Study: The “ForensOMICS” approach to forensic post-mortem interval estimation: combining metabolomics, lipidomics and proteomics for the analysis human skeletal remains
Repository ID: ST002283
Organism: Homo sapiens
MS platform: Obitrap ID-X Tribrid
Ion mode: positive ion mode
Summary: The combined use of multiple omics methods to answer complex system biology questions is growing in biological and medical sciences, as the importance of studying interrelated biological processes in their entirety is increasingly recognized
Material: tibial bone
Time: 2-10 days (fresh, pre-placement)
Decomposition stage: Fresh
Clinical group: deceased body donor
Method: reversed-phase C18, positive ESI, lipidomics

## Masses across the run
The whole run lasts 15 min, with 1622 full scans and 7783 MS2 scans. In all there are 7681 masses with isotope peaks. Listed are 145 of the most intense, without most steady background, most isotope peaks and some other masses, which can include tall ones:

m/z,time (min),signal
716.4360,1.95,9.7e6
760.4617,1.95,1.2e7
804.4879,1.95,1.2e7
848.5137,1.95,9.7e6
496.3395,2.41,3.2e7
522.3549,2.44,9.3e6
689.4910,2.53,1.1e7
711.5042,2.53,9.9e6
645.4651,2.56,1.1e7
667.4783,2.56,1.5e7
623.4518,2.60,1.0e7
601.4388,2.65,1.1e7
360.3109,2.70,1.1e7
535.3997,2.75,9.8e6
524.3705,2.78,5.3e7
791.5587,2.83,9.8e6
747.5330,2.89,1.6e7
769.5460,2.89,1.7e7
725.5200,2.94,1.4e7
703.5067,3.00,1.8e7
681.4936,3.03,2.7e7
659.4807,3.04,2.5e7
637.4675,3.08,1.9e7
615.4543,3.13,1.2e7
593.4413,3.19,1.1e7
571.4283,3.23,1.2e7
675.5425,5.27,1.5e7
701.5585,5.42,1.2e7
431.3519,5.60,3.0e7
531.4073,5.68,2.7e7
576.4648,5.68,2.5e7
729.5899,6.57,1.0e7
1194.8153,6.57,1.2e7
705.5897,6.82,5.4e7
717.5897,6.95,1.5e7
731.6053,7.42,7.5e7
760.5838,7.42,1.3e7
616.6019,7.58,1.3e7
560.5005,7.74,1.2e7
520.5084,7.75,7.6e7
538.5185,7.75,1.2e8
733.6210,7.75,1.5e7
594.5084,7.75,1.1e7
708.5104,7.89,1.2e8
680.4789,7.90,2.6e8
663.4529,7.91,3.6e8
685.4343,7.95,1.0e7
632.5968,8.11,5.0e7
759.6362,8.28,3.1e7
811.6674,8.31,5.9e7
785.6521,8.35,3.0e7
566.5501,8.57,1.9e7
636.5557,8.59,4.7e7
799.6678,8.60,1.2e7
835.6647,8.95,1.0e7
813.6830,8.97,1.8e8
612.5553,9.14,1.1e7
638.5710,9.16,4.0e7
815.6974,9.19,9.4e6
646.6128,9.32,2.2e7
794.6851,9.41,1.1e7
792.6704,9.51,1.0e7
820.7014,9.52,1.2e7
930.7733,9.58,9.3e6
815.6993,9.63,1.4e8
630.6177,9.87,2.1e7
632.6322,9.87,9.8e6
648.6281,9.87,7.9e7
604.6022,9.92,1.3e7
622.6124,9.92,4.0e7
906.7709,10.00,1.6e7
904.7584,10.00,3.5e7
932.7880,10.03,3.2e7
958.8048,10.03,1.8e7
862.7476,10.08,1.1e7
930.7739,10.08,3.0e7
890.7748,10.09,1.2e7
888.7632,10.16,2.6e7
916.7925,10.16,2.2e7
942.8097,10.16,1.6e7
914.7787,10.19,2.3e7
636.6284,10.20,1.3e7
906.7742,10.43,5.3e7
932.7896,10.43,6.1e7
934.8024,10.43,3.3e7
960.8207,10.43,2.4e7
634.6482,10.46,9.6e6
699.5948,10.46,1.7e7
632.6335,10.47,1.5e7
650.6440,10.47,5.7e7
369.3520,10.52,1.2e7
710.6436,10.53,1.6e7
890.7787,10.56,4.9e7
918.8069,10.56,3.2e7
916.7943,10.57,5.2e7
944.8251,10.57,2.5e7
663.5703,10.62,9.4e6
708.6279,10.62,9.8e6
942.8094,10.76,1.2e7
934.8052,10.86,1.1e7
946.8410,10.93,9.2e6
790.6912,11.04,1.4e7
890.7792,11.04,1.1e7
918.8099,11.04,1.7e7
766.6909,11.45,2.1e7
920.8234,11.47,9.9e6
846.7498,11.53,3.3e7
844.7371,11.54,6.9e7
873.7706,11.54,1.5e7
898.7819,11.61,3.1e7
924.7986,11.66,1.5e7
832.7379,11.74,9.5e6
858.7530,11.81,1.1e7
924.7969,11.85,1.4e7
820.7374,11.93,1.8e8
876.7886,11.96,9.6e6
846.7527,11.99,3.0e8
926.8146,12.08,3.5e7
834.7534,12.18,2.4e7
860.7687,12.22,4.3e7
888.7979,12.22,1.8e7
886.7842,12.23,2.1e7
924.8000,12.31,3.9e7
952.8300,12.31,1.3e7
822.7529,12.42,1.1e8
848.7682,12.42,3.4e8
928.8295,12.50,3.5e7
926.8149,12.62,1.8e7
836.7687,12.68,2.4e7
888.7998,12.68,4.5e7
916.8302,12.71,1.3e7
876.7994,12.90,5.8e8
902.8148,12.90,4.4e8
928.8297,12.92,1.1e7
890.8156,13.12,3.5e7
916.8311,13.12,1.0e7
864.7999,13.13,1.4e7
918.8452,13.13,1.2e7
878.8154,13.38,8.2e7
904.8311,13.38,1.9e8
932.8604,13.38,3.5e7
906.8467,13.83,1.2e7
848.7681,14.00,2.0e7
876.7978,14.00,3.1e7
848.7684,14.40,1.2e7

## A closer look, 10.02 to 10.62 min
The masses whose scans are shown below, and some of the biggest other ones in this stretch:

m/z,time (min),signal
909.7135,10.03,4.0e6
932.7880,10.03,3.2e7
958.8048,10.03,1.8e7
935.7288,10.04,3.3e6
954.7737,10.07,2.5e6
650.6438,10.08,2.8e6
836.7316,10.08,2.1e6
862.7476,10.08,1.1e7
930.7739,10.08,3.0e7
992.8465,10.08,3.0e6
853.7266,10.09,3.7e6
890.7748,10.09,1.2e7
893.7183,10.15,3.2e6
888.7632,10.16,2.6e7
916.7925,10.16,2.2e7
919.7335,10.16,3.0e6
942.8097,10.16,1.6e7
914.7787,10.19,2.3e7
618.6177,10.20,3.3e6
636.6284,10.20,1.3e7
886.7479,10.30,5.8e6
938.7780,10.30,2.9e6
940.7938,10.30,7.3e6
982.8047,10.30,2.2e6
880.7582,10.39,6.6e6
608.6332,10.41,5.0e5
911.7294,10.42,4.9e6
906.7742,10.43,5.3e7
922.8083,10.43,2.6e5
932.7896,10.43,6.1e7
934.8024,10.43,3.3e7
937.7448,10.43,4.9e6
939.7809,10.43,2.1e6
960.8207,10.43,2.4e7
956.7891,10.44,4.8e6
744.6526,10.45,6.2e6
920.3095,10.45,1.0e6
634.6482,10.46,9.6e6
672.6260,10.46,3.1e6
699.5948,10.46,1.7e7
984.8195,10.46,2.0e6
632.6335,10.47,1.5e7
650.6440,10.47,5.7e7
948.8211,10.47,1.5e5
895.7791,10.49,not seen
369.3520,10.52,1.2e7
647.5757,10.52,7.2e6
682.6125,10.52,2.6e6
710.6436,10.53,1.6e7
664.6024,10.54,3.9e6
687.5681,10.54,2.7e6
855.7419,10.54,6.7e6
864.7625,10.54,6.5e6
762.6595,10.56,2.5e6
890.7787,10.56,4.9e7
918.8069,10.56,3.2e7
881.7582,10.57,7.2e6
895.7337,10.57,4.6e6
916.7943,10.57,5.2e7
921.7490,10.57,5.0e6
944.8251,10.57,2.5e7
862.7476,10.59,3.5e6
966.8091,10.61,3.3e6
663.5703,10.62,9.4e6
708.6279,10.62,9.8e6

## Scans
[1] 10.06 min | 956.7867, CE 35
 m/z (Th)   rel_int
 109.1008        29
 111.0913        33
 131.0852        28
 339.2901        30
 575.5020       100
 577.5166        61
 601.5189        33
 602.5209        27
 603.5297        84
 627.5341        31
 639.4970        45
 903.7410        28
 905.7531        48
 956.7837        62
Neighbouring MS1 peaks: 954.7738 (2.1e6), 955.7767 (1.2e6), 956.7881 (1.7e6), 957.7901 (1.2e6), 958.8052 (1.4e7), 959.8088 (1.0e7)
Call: Small ions: 131.0852 C10H11+, 111.0913 C6H11N2+, 109.1008 C8H13+. Formula: undetermined. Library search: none.

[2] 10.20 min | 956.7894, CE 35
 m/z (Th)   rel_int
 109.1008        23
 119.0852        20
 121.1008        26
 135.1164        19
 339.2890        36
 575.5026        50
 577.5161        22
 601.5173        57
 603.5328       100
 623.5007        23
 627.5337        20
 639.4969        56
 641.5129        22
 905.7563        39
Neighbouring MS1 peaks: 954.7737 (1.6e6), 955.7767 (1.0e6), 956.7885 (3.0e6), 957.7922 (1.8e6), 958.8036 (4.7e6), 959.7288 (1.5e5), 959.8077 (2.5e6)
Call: C59H106NO8+; most likely C59H102O8 as [M+NH4]+. No structure assigned. Confidence 0.72.
Peak formulas, by exact mass:
m/z 641.5129 C41H69O5+
m/z 639.4969 C41H67O5+
m/z 627.5337 C41H71O4+
m/z 623.5007 C41H67O4+
m/z 603.5328 C39H71O4+
m/z 601.5173 C39H69O4+
m/z 577.5161 C37H69O4+
m/z 575.5026 C37H67O4+
m/z 339.2890 C21H39O3+
m/z 135.1164 C10H15+
m/z 121.1008 C9H13+
m/z 119.0852 C9H11+
m/z 109.1008 C8H13+

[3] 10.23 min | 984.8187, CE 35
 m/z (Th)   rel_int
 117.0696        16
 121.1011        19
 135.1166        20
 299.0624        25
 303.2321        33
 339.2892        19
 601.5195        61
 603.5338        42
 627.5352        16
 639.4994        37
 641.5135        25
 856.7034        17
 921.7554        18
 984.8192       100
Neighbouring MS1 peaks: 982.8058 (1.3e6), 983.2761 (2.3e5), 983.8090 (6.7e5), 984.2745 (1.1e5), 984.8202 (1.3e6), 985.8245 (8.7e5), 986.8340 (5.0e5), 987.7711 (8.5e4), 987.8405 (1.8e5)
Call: Small ions: 135.1166 C10H15+, 121.1011 C9H13+, 117.0696 C9H9+. Formula: undetermined. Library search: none.

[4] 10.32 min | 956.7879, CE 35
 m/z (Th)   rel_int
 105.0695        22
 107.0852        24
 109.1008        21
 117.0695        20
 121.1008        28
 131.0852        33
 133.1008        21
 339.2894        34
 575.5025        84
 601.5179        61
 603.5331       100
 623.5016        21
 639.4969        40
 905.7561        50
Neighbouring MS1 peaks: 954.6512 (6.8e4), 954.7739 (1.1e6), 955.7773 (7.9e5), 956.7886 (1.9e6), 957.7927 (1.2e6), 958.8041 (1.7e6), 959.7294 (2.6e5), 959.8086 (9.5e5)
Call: Best ion formula, uncertain: C57H107NNaO8+. Another ion of the same compound would help confirm this. Confidence 0.80.
Peak formulas, by exact mass:
m/z 603.5331 C39H71O4+
m/z 601.5179 C39H69O4+
m/z 575.5025 C37H67O4+
m/z 339.2894 C21H39O3+
m/z 131.0852 C10H11+
m/z 121.1008 C9H13+
m/z 117.0695 C9H9+
m/z 109.1008 C8H13+
m/z 107.0852 C8H11+
m/z 105.0695 C8H9+

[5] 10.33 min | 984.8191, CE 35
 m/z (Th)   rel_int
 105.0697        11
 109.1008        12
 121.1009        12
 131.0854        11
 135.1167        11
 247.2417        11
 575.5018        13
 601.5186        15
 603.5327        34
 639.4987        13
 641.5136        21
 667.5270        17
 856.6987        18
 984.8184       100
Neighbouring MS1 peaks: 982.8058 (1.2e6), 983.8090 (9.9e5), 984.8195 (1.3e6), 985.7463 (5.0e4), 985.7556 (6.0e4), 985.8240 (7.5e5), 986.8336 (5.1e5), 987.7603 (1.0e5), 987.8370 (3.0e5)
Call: Small ions: 135.1167 C10H15+, 131.0854 C10H11+, 121.1009 C9H13+, 109.1008 C8H13+, 105.0697 C8H9+. Formula: undetermined. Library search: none.

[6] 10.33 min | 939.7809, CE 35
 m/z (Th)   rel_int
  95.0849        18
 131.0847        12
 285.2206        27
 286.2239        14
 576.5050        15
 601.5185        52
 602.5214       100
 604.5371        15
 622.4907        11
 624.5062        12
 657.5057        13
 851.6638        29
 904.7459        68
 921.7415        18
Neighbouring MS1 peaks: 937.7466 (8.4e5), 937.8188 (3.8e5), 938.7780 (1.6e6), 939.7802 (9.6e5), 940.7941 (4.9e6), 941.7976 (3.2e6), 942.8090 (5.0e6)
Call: Best ion formula, uncertain: C59H104NO7+. The selected precursor is its M+1 isotope peak.

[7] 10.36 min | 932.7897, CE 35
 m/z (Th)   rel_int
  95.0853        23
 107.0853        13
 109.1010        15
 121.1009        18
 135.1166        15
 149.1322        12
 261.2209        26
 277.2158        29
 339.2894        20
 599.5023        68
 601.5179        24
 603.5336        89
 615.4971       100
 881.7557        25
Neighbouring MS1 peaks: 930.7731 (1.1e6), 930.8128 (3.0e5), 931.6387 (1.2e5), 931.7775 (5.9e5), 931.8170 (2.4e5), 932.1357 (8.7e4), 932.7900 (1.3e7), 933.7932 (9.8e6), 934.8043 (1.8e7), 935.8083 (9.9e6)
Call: C57H106NO8+; most likely C57H102O8 as [M+NH4]+. No structure assigned. Confidence 0.97. Class: Glycerolipids.
Peak formulas, by exact mass:
m/z 615.4971 C39H67O5+
m/z 603.5336 C39H71O4+
m/z 601.5179 C39H69O4+
m/z 599.5023 C39H67O4+
m/z 339.2894 C21H39O3+
m/z 277.2158 C18H29O2+
m/z 261.2209 C18H29O+
m/z 149.1322 C11H17+
m/z 135.1166 C10H15+
m/z 121.1009 C9H13+
m/z 109.1010 C8H13+
m/z 107.0853 C8H11+
m/z 95.0853 C7H11+

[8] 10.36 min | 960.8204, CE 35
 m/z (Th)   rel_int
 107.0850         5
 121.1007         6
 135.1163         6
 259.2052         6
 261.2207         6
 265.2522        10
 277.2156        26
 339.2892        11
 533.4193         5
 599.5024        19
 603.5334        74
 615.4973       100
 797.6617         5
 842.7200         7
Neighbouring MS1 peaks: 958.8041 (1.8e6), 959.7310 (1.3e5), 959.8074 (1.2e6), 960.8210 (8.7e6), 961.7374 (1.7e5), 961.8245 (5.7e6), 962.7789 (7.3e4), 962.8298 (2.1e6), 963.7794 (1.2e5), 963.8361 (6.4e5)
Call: Best ion formula, uncertain: C59H110NO8+.
Peak formulas, by exact mass:
m/z 842.7200 C53H96NO6+
m/z 615.4973 C39H67O5+
m/z 603.5334 C39H71O4+
m/z 599.5024 C39H67O4+
m/z 533.4193 C33H57O5+
m/z 339.2892 C21H39O3+
m/z 277.2156 C18H29O2+
m/z 265.2522 C18H33O+
m/z 261.2207 C18H29O+
m/z 259.2052 C18H27O+
m/z 135.1163 C10H15+
m/z 121.1007 C9H13+
m/z 107.0850 C8H11+

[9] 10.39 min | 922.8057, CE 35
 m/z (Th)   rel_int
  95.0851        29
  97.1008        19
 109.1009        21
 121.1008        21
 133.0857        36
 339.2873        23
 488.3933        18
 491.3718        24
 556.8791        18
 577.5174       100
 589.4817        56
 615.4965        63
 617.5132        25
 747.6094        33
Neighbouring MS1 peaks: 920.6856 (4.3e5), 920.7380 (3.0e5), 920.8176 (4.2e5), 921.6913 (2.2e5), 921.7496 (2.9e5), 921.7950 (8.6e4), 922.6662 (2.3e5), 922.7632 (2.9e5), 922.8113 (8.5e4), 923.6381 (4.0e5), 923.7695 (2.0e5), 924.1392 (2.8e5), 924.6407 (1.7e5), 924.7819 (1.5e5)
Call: Small ions: 121.1008 C9H13+, 109.1009 C8H13+, 97.1008 C7H13+, 95.0851 C7H11+. Formula: undetermined. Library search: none. The spectrum may be mixed.

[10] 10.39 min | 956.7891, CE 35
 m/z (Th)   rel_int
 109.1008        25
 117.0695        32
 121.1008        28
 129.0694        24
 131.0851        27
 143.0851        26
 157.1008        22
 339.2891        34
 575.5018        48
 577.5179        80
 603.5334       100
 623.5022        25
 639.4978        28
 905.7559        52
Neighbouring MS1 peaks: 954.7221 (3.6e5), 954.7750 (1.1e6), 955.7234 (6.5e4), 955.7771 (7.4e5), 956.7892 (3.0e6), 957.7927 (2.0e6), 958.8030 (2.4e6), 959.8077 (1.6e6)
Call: Best ion formula, uncertain: C57H107NNaO8+. Another ion of the same compound would help confirm this. Confidence 0.76.
Peak formulas, by exact mass:
m/z 603.5334 C39H71O4+
m/z 577.5179 C37H69O4+
m/z 575.5018 C37H67O4+
m/z 339.2891 C21H39O3+
m/z 157.1008 C12H13+
m/z 143.0851 C11H11+
m/z 131.0851 C10H11+
m/z 129.0694 C10H9+
m/z 121.1008 C9H13+
m/z 117.0695 C9H9+
m/z 109.1008 C8H13+

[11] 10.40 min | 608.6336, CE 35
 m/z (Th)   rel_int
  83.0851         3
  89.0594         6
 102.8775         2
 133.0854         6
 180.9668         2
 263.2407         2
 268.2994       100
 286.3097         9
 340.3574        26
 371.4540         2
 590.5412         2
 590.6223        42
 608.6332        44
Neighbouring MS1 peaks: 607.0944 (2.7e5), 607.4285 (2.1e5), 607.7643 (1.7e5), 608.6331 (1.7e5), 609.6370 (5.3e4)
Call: C40H82NO2+; most likely C40H81NO2 as [M+H]+. No structure assigned. Confidence 0.98.
Peak formulas, by exact mass:
m/z 608.6332 precursor
m/z 590.6223 C40H80NO+ (loss of H2O)
m/z 340.3574 C22H46NO+
m/z 286.3097 C18H40NO+
m/z 268.2994 C18H38N+

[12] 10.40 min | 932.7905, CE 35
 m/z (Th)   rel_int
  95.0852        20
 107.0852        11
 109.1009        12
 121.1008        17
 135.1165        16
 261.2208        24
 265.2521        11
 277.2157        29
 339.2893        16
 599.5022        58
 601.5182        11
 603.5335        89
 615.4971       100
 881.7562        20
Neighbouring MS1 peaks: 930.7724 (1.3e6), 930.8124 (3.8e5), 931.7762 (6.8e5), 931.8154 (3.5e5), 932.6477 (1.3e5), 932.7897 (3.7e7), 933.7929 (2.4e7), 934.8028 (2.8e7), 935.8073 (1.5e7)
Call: C57H106NO8+; most likely C57H102O8 as [M+NH4]+. No structure assigned. Confidence 0.96. Class: Glycerolipids.
Peak formulas, by exact mass:
m/z 615.4971 C39H67O5+
m/z 603.5335 C39H71O4+
m/z 601.5182 C39H69O4+
m/z 599.5022 C39H67O4+
m/z 339.2893 C21H39O3+
m/z 277.2157 C18H29O2+
m/z 265.2521 C18H33O+
m/z 261.2208 C18H29O+
m/z 135.1165 C10H15+
m/z 121.1008 C9H13+
m/z 109.1009 C8H13+
m/z 107.0852 C8H11+
m/z 95.0852 C7H11+

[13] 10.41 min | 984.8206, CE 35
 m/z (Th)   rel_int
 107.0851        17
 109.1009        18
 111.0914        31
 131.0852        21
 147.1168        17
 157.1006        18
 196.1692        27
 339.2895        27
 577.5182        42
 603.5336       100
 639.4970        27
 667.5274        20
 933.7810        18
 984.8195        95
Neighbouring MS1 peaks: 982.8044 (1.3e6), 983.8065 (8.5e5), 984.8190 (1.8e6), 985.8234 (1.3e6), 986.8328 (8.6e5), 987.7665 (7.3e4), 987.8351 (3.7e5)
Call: Small ions: 157.1006 C12H13+, 147.1168 C11H15+, 131.0852 C10H11+, 111.0914 C6H11N2+, 109.1009 C8H13+, 107.0851 C8H11+. Formula: undetermined. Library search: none.

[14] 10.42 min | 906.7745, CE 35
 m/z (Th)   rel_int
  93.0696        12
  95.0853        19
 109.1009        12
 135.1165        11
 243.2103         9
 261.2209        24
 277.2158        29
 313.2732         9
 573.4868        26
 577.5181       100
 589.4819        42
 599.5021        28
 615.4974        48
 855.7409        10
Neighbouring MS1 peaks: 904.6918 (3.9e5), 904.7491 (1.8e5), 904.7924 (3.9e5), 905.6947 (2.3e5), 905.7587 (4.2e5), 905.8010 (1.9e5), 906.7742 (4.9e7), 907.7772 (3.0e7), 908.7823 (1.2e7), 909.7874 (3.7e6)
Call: C55H100O8, [M+NH4]+: TG 52:3;O2 or an isomer (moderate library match).
Peak formulas, by exact mass:
m/z 589.4819 C37H65O5+
m/z 577.5181 C37H69O4+
m/z 573.4868 C37H65O4+
m/z 313.2732 C19H37O3+
m/z 277.2158 C18H29O2+
m/z 261.2209 C18H29O+
m/z 243.2103 C18H27+
m/z 135.1165 C10H15+
m/z 109.1009 C8H13+

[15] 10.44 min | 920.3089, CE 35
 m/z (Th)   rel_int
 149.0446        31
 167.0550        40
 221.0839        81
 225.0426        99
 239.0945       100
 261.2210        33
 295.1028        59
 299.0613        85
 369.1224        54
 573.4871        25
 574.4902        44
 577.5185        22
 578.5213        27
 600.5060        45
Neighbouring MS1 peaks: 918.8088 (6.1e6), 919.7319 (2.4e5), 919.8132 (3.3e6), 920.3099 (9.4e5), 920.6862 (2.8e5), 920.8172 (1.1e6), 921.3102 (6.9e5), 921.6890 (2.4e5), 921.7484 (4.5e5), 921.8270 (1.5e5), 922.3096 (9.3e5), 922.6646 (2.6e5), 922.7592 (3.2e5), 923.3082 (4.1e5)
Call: Formula: undetermined. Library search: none. The spectrum may be mixed.

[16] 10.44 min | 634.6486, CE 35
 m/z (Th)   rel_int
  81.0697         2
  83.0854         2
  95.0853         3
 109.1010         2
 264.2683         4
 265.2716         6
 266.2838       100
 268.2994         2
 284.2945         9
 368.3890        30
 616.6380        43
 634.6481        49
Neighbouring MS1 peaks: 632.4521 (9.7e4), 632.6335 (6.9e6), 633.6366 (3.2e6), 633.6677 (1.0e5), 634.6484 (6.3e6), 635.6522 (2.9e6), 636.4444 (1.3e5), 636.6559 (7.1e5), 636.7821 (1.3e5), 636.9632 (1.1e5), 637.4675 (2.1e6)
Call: Ion formula C42H84NO2+; adduct and structure open. Confidence 1.00.
Peak formulas, by exact mass:
m/z 634.6481 precursor
m/z 616.6380 C42H82NO+ (loss of H2O)
m/z 368.3890 C24H50NO+
m/z 284.2945 C18H38NO+
m/z 266.2838 C18H36N+
m/z 264.2683 C18H34N+

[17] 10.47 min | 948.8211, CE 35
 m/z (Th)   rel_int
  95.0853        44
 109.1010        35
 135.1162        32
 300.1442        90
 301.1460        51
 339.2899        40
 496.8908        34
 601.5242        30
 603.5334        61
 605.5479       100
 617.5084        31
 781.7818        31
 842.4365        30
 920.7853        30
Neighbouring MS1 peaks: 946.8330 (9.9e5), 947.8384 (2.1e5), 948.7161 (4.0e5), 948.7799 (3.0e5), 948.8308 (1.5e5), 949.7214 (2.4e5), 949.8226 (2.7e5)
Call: Best ion formula, uncertain: C58H110NO8+. Confidence 0.66.
Peak formulas, by exact mass:
m/z 920.7853 C56H106NO8+ (loss of C2H4)
m/z 605.5479 C39H73O4+
m/z 603.5334 C39H71O4+
m/z 339.2899 C24H37N+•
m/z 300.1442 C14H22NO6+
m/z 135.1162 C10H15+
m/z 109.1010 C8H13+
m/z 95.0853 C7H11+

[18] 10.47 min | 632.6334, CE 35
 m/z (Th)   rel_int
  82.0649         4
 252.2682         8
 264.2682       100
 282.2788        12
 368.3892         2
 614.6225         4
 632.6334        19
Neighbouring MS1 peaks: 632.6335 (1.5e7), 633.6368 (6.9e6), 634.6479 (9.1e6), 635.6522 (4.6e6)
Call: Ion formula C42H82NO2+; adduct and structure open. Confidence 1.00. Class: Sphingolipids.
Peak formulas, by exact mass:
m/z 632.6334 precursor
m/z 614.6225 C42H80NO+ (loss of H2O)
m/z 282.2788 C18H36NO+
m/z 264.2682 C18H34N+
m/z 252.2682 C17H34N+

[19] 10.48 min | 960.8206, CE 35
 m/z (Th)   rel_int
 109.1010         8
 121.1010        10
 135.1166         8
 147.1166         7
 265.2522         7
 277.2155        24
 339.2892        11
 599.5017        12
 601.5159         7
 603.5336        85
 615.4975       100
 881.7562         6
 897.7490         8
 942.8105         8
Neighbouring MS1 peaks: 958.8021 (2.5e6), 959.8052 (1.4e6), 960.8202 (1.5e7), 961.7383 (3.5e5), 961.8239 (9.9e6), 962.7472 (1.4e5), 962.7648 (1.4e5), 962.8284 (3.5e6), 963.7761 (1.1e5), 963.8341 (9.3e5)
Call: Best ion formula, uncertain: C59H110NO8+.
Peak formulas, by exact mass:
m/z 942.8105 C59H108NO7+ (loss of H2O)
m/z 897.7490 C57H101O7+
m/z 881.7562 C57H101O6+
m/z 615.4975 C39H67O5+
m/z 603.5336 C39H71O4+
m/z 601.5159 C39H69O4+
m/z 599.5017 C39H67O4+
m/z 339.2892 C21H39O3+
m/z 277.2155 C18H29O2+
m/z 265.2522 C18H33O+
m/z 147.1166 C11H15+
m/z 135.1166 C10H15+
m/z 121.1010 C9H13+
m/z 109.1010 C8H13+

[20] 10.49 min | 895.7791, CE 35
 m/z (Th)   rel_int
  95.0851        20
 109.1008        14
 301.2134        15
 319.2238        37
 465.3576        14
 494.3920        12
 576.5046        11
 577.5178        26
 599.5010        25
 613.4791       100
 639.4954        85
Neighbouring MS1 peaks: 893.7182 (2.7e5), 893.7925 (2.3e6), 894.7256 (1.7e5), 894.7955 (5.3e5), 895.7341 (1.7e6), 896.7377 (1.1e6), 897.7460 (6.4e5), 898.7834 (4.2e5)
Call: Small ions: 109.1008 C8H13+, 95.0851 C7H11+. Formula: undetermined. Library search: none.

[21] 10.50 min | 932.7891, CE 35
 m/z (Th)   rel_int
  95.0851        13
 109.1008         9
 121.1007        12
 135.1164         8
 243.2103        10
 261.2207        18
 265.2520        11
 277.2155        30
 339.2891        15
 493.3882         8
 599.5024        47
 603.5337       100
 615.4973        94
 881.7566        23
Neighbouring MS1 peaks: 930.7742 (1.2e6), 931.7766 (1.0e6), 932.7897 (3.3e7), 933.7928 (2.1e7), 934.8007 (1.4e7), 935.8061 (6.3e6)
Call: C57H106NO8+; most likely C57H102O8 as [M+NH4]+. No structure assigned. Confidence 0.96. Class: Glycerolipids.
Peak formulas, by exact mass:
m/z 615.4973 C39H67O5+
m/z 603.5337 C39H71O4+
m/z 599.5024 C39H67O4+
m/z 493.3882 C30H53O5+
m/z 339.2891 C21H39O3+
m/z 277.2155 C18H29O2+
m/z 265.2520 C18H33O+
m/z 261.2207 C18H29O+
m/z 243.2103 C18H27+
m/z 135.1164 C10H15+
m/z 121.1007 C9H13+
m/z 109.1008 C8H13+
m/z 95.0851 C7H11+

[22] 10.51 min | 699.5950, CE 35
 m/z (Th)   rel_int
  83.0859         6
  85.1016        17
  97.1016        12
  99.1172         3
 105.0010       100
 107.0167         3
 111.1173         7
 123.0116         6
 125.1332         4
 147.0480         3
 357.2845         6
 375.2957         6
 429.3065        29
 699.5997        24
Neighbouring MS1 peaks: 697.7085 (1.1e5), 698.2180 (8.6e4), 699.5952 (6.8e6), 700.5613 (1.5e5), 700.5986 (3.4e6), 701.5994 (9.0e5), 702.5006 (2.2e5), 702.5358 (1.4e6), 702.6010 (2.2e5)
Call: Small ions: 85.1016 C6H13+, 83.0859 C6H11+. Formula: undetermined. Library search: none.

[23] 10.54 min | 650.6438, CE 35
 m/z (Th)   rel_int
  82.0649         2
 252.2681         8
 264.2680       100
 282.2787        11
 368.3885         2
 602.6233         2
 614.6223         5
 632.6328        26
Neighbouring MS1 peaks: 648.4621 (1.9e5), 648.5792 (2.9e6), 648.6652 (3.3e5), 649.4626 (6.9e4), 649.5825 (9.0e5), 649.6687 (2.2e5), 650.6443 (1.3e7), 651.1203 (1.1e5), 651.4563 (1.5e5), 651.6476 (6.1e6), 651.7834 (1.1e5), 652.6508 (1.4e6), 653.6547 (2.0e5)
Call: Level 3: Cer 18:1;O2/24:0 | C42H83NO3 | [M+H]+.
Peak formulas, by exact mass:
m/z 632.6328 C42H82NO2+ (loss of H2O)
m/z 614.6223 C42H80NO+ (loss of 2 H2O)
m/z 282.2787 C18H36NO+
m/z 264.2680 C18H34N+
m/z 252.2681 C17H34N+

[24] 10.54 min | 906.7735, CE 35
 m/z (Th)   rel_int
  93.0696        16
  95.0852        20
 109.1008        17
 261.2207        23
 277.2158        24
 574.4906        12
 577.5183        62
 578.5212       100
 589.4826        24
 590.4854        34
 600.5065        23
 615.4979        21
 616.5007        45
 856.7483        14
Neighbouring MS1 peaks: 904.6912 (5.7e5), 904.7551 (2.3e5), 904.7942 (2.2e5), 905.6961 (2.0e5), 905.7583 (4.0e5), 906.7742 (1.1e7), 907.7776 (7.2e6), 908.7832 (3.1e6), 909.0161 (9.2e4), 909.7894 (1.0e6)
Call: Level 3: C55H100O8 | [M+NH4]+ | TG 52:3;O2 or isomer. (triacylglycerol).
Peak formulas, by exact mass:
m/z 589.4826 C37H65O5+
m/z 577.5183 C37H69O4+
m/z 277.2158 C18H29O2+
m/z 261.2207 C18H29O+
m/z 109.1008 C8H13+

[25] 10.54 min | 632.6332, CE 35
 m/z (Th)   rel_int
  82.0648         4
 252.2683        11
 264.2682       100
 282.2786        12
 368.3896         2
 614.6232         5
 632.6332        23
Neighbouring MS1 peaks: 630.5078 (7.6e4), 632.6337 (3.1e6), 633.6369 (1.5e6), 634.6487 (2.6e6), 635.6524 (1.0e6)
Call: Elutes with scan 23, and the two masses fit one molecule, C42H83NO3, as [M+H]+ there and [M+H-H2O]+ here. That would make the ion C42H82NO2+.
Peak formulas, by exact mass:
m/z 632.6332 precursor
m/z 614.6232 C42H80NO+ (loss of H2O)
m/z 282.2786 C18H36NO+
m/z 264.2682 C18H34N+
m/z 252.2683 C17H34N+

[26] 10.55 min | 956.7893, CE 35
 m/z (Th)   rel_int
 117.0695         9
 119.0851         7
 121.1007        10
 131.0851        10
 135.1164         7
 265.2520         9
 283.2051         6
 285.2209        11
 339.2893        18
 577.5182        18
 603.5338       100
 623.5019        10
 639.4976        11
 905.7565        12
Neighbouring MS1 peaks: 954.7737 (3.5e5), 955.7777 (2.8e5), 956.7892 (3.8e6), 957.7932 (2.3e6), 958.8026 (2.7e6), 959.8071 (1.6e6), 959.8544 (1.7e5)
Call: Best ion formula, uncertain: C59H106NO8+. A better scan would help confirm this. Confidence 0.72.
Peak formulas, by exact mass:
m/z 639.4976 C41H67O5+
m/z 623.5019 C41H67O4+
m/z 603.5338 C39H71O4+
m/z 577.5182 C37H69O4+
m/z 339.2893 C21H39O3+
m/z 285.2209 C20H29O+
m/z 283.2051 C20H27O+
m/z 265.2520 C18H33O+
m/z 135.1164 C10H15+
m/z 131.0851 C10H11+
m/z 121.1007 C9H13+
m/z 119.0851 C9H11+
m/z 117.0695 C9H9+

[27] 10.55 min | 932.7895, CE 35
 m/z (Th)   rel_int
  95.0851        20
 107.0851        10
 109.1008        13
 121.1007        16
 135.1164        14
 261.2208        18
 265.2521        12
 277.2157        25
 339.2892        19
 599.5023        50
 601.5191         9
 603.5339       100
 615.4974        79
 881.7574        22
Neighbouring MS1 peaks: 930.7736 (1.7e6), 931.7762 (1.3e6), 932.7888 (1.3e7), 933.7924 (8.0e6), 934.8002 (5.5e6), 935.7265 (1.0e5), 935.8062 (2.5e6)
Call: C57H106NO8+; most likely C57H102O8 as [M+NH4]+. No structure assigned. Confidence 0.96. Class: Glycerolipids.
Peak formulas, by exact mass:
m/z 615.4974 C39H67O5+
m/z 603.5339 C39H71O4+
m/z 601.5191 C39H69O4+
m/z 599.5023 C39H67O4+
m/z 339.2892 C21H39O3+
m/z 277.2157 C18H29O2+
m/z 265.2521 C18H33O+
m/z 261.2208 C18H29O+
m/z 135.1164 C10H15+
m/z 121.1007 C9H13+
m/z 109.1008 C8H13+
m/z 107.0851 C8H11+
m/z 95.0851 C7H11+

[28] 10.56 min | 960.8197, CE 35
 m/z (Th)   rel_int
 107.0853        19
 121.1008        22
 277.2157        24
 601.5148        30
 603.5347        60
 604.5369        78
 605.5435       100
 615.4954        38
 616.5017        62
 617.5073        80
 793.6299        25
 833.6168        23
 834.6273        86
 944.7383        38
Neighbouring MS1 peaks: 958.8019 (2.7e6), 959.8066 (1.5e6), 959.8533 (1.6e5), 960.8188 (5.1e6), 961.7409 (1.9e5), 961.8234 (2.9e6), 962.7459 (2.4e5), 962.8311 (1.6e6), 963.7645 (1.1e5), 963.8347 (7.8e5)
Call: Best ion formula, uncertain: C59H110NO8+. A better scan would help confirm this.

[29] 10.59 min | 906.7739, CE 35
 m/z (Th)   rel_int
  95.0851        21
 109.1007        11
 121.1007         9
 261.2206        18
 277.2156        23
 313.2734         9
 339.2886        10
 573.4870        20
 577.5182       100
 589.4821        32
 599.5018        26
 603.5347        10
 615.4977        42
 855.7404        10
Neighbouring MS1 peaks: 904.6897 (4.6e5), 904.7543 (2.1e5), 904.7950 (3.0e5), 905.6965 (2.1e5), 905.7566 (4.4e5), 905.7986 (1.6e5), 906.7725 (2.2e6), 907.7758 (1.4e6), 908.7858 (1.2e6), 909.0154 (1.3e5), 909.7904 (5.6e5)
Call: Best ion formula, uncertain: C55H104NO8+.
Peak formulas, by exact mass:
m/z 603.5347 C39H71O4+
m/z 589.4821 C37H65O5+
m/z 577.5182 C37H69O4+
m/z 573.4870 C37H65O4+
m/z 339.2886 C21H39O3+
m/z 313.2734 C19H37O3+
m/z 277.2156 C18H29O2+
m/z 261.2206 C18H29O+
m/z 121.1007 C9H13+
m/z 109.1007 C8H13+
m/z 95.0851 C7H11+

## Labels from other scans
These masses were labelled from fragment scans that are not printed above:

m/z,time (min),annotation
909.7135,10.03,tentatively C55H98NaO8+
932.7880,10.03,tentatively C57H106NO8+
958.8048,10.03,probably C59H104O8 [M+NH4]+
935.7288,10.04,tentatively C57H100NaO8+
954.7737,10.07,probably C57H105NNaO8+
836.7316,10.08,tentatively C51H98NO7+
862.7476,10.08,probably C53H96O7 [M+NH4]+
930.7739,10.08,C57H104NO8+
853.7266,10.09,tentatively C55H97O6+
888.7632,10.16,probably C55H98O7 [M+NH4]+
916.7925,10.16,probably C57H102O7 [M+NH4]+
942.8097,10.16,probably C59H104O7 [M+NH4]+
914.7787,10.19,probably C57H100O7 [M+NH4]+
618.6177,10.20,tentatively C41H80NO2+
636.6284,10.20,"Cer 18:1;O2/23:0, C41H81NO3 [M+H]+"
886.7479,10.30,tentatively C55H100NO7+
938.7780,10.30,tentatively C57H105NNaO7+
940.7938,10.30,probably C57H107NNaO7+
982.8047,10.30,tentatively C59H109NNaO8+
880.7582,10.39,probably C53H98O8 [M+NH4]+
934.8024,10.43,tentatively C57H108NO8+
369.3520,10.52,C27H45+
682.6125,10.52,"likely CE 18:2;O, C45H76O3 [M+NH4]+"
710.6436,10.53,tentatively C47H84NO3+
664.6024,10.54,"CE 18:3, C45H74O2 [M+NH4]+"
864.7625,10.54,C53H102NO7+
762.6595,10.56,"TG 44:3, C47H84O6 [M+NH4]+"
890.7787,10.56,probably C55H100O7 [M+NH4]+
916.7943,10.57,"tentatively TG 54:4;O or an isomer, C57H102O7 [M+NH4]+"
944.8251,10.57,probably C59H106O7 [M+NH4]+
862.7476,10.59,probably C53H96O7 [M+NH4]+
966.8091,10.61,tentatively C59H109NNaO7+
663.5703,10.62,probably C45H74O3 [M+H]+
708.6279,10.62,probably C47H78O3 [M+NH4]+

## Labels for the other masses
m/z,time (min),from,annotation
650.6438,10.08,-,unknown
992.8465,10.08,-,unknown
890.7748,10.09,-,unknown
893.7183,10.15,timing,probably [M+Na]+ of the molecule that gives 888.7632 (C55H98O7)
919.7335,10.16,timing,probably [M+Na]+ of the molecule that gives 914.7787 (C57H100O7)
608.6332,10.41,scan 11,probably C40H81NO2 [M+H]+
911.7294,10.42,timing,probably [M+Na]+ of the molecule that gives 906.7742 (tentatively TG 52:3;O2 or an isomer)
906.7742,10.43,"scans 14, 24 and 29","tentatively TG 52:3;O2 or an isomer, C55H100O8 [M+NH4]+"
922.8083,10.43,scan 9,unknown
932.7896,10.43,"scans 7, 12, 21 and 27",probably C57H102O8 [M+NH4]+
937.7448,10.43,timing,probably [M+Na]+ of the molecule that gives 932.7896 (C57H102O8)
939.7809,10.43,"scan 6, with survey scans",probably an isotope peak of 938.7780
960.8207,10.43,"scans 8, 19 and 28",tentatively C59H110NO8+
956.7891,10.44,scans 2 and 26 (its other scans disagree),probably C59H102O8 [M+NH4]+
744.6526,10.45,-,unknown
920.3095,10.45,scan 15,unknown
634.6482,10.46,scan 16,C42H84NO2+
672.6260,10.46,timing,probably [M+Na]+ of the molecule that gives 650.6440 (Cer 18:1;O2/24:0)
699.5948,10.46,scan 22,unknown
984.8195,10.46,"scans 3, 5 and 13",unknown
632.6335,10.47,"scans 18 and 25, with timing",probably [M+H-H2O]+ of the molecule that gives 650.6440 (Cer 18:1;O2/24:0)
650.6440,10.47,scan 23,"Cer 18:1;O2/24:0, C42H83NO3 [M+H]+"
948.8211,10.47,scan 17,tentatively C58H110NO8+
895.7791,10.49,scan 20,unknown
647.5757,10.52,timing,probably [M+H]+ of the molecule that gives 664.6024 (CE 18:3)
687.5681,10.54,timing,probably [M+Na]+ of the molecule that gives 682.6125 (likely CE 18:2;O)
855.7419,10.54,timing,probably [M+H-H2O]+ of the molecule that gives 890.7787 (C55H100O7)
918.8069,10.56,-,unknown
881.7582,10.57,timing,probably [M+H-H2O]+ of the molecule that gives 916.7943 (tentatively TG 54:4;O or an isomer)
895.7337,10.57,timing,probably [M+Na]+ of the molecule that gives 890.7787 (C55H100O7)
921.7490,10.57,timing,probably [M+Na]+ of the molecule that gives 916.7943 (tentatively TG 54:4;O or an isomer)

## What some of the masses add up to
- At 10.16 min, 2 masses probably come from one molecule, C55H98O7: 888.7632 [M+NH4]+ and 893.7183 [M+Na]+.
- At 10.19 min, 2 masses probably come from one molecule, C57H100O7: 914.7787 [M+NH4]+ and 919.7335 [M+Na]+.
- At 10.43 min, 2 masses probably come from one molecule, tentatively TG 52:3;O2 or an isomer (C55H100O8): 906.7742 [M+NH4]+ and 911.7294 [M+Na]+.
- At 10.43 min, 2 masses probably come from one molecule, C57H102O8: 932.7896 [M+NH4]+ and 937.7448 [M+Na]+.
- At 10.47 min, 3 masses probably come from one molecule, Cer 18:1;O2/24:0 (C42H83NO3): 650.6440 [M+H]+, 672.6260 [M+Na]+ and 632.6335 [M+H-H2O]+.
- At 10.52 min, 2 masses probably come from one molecule, likely CE 18:2;O (C45H76O3): 682.6125 [M+NH4]+ and 687.5681 [M+Na]+.
- At 10.54 min, 2 masses probably come from one molecule, CE 18:3 (C45H74O2): 664.6024 [M+NH4]+ and 647.5757 [M+H]+.
- At 10.56 min, 3 masses probably come from one molecule, C55H100O7: 890.7787 [M+NH4]+, 895.7337 [M+Na]+ and 855.7419 [M+H-H2O]+.
- At 10.57 min, 3 masses probably come from one molecule, tentatively TG 54:4;O or an isomer (C57H102O7): 916.7943 [M+NH4]+, 921.7490 [M+Na]+ and 881.7582 [M+H-H2O]+.